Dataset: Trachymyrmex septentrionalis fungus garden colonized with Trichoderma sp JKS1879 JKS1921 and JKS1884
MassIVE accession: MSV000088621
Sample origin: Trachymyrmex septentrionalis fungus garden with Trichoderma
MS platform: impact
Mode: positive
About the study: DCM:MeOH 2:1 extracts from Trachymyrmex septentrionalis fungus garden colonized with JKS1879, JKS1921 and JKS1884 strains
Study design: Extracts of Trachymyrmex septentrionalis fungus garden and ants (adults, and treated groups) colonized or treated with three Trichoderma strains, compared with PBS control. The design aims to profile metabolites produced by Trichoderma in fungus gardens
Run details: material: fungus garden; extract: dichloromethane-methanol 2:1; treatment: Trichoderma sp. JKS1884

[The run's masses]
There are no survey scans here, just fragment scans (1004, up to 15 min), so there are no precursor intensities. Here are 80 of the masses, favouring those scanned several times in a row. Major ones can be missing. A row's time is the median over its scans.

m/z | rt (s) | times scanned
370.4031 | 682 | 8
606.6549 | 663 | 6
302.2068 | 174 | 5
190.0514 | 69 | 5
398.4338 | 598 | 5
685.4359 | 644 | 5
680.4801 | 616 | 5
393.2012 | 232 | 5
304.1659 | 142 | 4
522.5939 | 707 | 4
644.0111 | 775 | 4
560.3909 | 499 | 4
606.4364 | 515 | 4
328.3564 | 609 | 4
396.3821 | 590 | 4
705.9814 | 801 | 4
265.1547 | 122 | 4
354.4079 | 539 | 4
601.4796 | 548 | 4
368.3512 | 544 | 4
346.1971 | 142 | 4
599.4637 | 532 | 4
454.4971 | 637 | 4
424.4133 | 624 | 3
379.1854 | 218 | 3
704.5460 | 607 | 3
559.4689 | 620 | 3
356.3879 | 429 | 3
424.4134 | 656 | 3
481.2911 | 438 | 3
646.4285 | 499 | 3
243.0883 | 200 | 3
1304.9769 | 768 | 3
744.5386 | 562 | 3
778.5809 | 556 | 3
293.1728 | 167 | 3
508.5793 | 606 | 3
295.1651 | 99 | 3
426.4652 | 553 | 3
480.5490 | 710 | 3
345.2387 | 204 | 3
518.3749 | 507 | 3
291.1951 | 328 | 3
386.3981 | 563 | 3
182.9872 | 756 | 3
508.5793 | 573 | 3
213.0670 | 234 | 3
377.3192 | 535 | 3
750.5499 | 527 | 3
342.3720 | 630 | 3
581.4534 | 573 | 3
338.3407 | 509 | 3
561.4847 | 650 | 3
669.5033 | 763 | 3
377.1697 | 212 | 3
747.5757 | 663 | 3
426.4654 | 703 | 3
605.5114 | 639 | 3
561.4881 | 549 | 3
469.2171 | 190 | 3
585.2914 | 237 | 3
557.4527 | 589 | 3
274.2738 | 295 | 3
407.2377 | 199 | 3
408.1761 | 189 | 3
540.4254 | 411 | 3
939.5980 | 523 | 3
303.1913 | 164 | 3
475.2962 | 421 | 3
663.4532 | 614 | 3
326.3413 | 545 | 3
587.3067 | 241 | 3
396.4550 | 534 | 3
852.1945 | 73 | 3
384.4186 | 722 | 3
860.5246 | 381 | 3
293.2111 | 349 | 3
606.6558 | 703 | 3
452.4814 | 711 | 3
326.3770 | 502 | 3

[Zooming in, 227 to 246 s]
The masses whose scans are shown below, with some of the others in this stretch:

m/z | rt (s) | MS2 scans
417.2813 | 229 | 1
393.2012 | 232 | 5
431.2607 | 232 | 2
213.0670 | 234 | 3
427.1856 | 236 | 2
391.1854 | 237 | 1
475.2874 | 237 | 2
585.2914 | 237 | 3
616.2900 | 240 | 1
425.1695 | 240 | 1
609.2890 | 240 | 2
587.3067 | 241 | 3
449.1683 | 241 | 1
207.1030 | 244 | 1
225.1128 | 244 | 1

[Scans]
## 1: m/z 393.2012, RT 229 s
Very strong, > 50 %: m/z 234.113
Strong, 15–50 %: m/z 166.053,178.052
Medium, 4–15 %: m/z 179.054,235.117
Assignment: Best ion formula, uncertain: C20H29N2O6+.
Peak assignments:
- m/z 166.053 C11H6N2+•
- m/z 178.052 C9H8NO3+
- m/z 234.113 C13H16NO3+ (C7H13NO3 lost)

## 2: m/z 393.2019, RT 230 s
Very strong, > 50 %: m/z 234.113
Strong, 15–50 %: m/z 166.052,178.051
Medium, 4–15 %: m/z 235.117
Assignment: Best ion formula, uncertain: C20H29N2O6+.
Peak assignments:
- m/z 166.052 C8H8NO3+
- m/z 178.051 C9H8NO3+
- m/z 234.113 C13H16NO3+ (C7H13NO3 lost)

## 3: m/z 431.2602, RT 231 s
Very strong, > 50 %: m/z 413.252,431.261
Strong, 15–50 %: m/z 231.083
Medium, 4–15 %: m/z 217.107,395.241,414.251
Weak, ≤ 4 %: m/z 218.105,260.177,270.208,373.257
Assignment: Ion C20H40NaO8+, likely [M+Na]+ of C20H40O8; structure open. A better scan would help confirm this.
Peak assignments:
- m/z 373.257 C18H38NaO6+ (C2H2O2 lost)
- m/z 413.252 C20H38NaO7+ (H2O lost)
- m/z 431.261 C20H40NaO8+ (precursor)

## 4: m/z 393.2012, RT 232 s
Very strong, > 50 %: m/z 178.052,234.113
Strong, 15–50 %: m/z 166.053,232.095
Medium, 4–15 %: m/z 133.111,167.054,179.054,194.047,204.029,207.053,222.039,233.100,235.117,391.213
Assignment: Ion C20H29N2O6+, likely [M+H]+ of C20H28N2O6; structure open.
Peak assignments:
- m/z 166.053 C11H6N2+•
- m/z 178.052 C9H8NO3+
- m/z 194.047 C9H8NO4+ (C11H21NO2 lost)
- m/z 204.029 C10H6NO4+ (C10H23NO2 lost)
- m/z 222.039 C10H8NO5+ (C10H21NO lost)
- m/z 234.113 C13H16NO3+ (C7H13NO3 lost)

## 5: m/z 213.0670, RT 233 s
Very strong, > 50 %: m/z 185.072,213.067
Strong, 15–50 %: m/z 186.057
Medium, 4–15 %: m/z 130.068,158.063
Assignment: Level 2: 2-Amino-3H-phenoxazin-3-one | C12H8N2O2 | [M+H]+ | c1c2oc3ccccc3nc-2cc(N)c1=O.
Peak assignments:
- m/z 185.072 C11H9N2O+ (CO lost)
- m/z 186.057 C11H8NO2+ (HCN lost)
- m/z 213.067 C12H9N2O2+ (precursor)

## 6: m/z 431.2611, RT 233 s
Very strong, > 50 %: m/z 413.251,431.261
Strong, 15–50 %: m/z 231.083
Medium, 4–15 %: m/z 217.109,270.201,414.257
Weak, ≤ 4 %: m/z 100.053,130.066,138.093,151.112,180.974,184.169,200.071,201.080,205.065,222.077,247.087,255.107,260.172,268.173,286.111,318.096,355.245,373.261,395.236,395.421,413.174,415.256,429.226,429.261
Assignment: Ion C20H40NaO8+, likely [M+Na]+ of C20H40O8; structure open. A better scan would help confirm this.
Peak assignments:
- m/z 151.112 C10H15O+
- m/z 217.109 C10H17O5+
- m/z 373.261 C20H37O6+
- m/z 413.251 C20H38NaO7+ (H2O lost)
- m/z 431.261 C20H40NaO8+ (precursor)

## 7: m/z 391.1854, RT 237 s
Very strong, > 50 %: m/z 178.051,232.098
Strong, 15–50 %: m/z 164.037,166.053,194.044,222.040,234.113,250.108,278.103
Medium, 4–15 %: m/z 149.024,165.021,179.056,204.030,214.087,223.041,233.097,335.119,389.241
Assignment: Best ion formula, uncertain: C20H27N2O6+.
Peak assignments:
- m/z 149.024 C8H5O3+
- m/z 166.053 C11H6N2+•
- m/z 178.051 C9H8NO3+
- m/z 194.044 C9H8NO4+ (C11H19NO2 lost)
- m/z 204.030 C10H6NO4+ (C10H21NO2 lost)
- m/z 214.087 C13H12NO2+ (C7H15NO4 lost)
- m/z 222.040 C10H8NO5+ (C10H19NO lost)
- m/z 232.098 C13H14NO3+ (C7H13NO3 lost)
- m/z 233.097 C17H13O+
- m/z 234.113 C13H16NO3+ (C7H11NO3 lost)
- m/z 250.108 C13H16NO4+ (C7H11NO2 lost)
- m/z 278.103 C14H16NO5+ (C6H11NO lost)

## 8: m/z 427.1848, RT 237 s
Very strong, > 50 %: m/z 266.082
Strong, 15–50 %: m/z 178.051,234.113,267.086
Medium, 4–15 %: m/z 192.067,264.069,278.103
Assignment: Best ion formula, uncertain: C23H27N2O6+.
Peak assignments:
- m/z 178.051 C9H8NO3+
- m/z 192.067 C10H10NO3+
- m/z 234.113 C13H16NO3+ (C10H11NO3 lost)
- m/z 264.069 C16H10NO3+ (C7H17NO3 lost)
- m/z 266.082 C16H12NO3+ (C7H15NO3 lost)
- m/z 278.103 C14H16NO5+ (C9H11NO lost)

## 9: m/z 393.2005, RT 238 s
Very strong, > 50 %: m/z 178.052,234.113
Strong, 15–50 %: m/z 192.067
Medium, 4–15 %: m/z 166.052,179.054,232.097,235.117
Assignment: Best ion formula, uncertain: C20H29N2O6+.
Peak assignments:
- m/z 178.052 C9H8NO3+
- m/z 192.067 C10H10NO3+
- m/z 232.097 C13H14NO3+ (C7H15NO3 lost)
- m/z 234.113 C13H16NO3+ (C7H13NO3 lost)

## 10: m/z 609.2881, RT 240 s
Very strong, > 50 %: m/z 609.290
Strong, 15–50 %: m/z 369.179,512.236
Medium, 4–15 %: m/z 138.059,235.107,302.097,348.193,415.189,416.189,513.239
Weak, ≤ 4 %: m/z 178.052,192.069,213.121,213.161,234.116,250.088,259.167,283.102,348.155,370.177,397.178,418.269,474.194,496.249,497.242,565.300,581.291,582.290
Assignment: Ion C30H42N4NaO8+, likely [M+Na]+ of C30H42N4O8; structure open.
Peak assignments:
- m/z 178.052 C9H8NO3+
- m/z 250.088 C16H12NO2+
- m/z 283.102 C9H16N4NaO5+
- m/z 496.249 C27H34N3O6+ (C3H8NNaO2 lost)
- m/z 512.236 C25H35N3NaO7+ (C5H7NO lost)
- m/z 565.300 C29H42N4NaO6+ (CO2 lost)
- m/z 609.290 C30H42N4NaO8+ (precursor)

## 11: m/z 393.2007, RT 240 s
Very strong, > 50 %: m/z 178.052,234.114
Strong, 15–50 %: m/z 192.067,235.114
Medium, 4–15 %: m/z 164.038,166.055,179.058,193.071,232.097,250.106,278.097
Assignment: Best ion formula, uncertain: C20H29N2O6+.
Peak assignments:
- m/z 178.052 C9H8NO3+
- m/z 192.067 C10H10NO3+
- m/z 232.097 C13H14NO3+ (C7H15NO3 lost)
- m/z 234.114 C13H16NO3+ (C7H13NO3 lost)
- m/z 235.114 C17H15O+

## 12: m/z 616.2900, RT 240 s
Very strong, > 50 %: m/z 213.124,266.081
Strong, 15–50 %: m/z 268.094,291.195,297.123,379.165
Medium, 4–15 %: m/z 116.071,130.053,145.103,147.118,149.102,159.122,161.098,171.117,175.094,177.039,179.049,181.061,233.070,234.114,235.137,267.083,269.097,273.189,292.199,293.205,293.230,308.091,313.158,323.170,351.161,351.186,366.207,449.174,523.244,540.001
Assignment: Best ion formula, uncertain: C28H46N3O10S+. This ion alone may not settle the call.
Peak assignments:
- m/z 116.071 C5H10NO2+
- m/z 145.103 C11H13+
- m/z 147.118 C11H15+
- m/z 159.122 C9H19S+
- m/z 161.098 C11H13O+
- m/z 171.117 C13H15+
- m/z 177.039 C10H9OS+
- m/z 181.061 C8H9N2O3+
- m/z 213.124 C10H17N2O3+
- m/z 234.114 C13H16NO3+
- m/z 235.137 C11H23O3S+
- m/z 268.094 C11H14N3O5+
- m/z 273.189 C15H29O2S+
- m/z 351.161 C14H27N2O6S+
- m/z 351.186 C16H31O6S+

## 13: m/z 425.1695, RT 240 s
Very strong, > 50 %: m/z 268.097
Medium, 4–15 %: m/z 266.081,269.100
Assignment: Best ion formula, uncertain: C23H25N2O6+.
Peak assignments:
- m/z 266.081 C16H12NO3+ (C7H13NO3 lost)
- m/z 268.097 C16H14NO3+ (C7H11NO3 lost)

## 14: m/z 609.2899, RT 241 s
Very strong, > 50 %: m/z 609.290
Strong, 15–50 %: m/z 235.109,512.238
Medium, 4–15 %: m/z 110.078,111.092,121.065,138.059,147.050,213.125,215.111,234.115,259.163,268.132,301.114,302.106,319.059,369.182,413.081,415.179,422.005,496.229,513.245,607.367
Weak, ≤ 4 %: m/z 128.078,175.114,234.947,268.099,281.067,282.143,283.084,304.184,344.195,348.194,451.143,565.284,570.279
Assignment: Ion C30H42N4NaO8+, likely [M+Na]+ of C30H42N4O8; structure open. A better scan would help confirm this.
Peak assignments:
- m/z 111.092 C6H11N2+
- m/z 121.065 C8H9O+
- m/z 175.114 C12H15O+
- m/z 234.115 C13H16NO3+
- m/z 259.163 C10H24N2NaO4+
- m/z 268.099 C16H14NO3+
- m/z 282.143 C11H21N3NaO4+
- m/z 302.106 C16H16NO5+
- m/z 344.195 C17H27N3NaO3+
- m/z 496.229 C24H33N4NaO6+•
- m/z 512.238 C25H35N3NaO7+ (C5H7NO lost)
- m/z 513.245 C25H36N3NaO7+•
- m/z 570.279 C28H41N3NaO8+ (C2HN lost)
- m/z 609.290 C30H42N4NaO8+ (precursor)

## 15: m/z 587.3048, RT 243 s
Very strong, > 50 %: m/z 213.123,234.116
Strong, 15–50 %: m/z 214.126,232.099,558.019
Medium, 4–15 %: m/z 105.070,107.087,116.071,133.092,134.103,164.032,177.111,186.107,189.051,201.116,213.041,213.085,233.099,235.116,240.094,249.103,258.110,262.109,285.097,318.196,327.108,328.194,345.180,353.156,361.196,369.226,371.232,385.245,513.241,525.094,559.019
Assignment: Comes out with scan 10, and the two masses fit one molecule, C30H42N4O8, as [M+Na]+ there and [M+H]+ here. So this ion is probably C30H43N4O8+.
Peak assignments:
- m/z 105.070 C8H9+
- m/z 107.087 C8H11+
- m/z 116.071 C5H10NO2+
- m/z 164.032 C3H6N3O5+
- m/z 189.051 C6H9N2O5+
- m/z 213.085 C4H13N4O6+
- m/z 213.123 C10H17N2O3+
- m/z 232.099 C13H14NO3+
- m/z 233.099 C17H13O+
- m/z 234.116 C16H14N2+•
- m/z 249.103 C16H13N2O+
- m/z 258.110 C10H16N3O5+
- m/z 262.109 C14H16NO4+
- m/z 285.097 C13H17O7+
- m/z 328.194 C20H26NO3+
- m/z 345.180 C14H25N4O6+
- m/z 371.232 C17H31N4O5+
- m/z 385.245 C18H33N4O5+

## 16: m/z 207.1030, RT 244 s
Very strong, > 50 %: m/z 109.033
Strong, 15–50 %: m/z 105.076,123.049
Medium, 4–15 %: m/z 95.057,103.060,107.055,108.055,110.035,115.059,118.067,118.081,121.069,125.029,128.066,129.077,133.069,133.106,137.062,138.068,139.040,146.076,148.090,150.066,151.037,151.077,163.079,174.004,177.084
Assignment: Best ion formula, uncertain: C12H15O3+. This ion alone may not settle the call. Some main peaks are unassigned, so the spectrum may be mixed.

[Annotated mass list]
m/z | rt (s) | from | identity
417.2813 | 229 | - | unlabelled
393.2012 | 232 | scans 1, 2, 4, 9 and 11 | probably C20H28N2O6 [M+H]+
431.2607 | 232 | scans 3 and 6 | probably C20H40O8 [M+Na]+
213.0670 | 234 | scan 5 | putatively 2-Amino-3H-phenoxazin-3-one, C12H8N2O2 [M+H]+
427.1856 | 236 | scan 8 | tentatively C23H27N2O6+
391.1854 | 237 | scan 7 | tentatively C20H27N2O6+
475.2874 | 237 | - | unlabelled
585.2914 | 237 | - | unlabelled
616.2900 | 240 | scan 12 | tentatively C28H46N3O10S+
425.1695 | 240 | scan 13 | tentatively C23H25N2O6+
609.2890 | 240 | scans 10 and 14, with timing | probably [M+Na]+ of the molecule that gives 587.3067 (C30H42N4O8)
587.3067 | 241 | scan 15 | probably C30H42N4O8 [M+H]+
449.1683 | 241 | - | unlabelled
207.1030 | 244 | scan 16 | tentatively C12H15O3+ (the spectrum may be mixed)
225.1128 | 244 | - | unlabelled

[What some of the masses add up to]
- At 241 s, 2 masses probably come from one molecule, C30H42N4O8: 587.3067 [M+H]+ and 609.2890 [M+Na]+.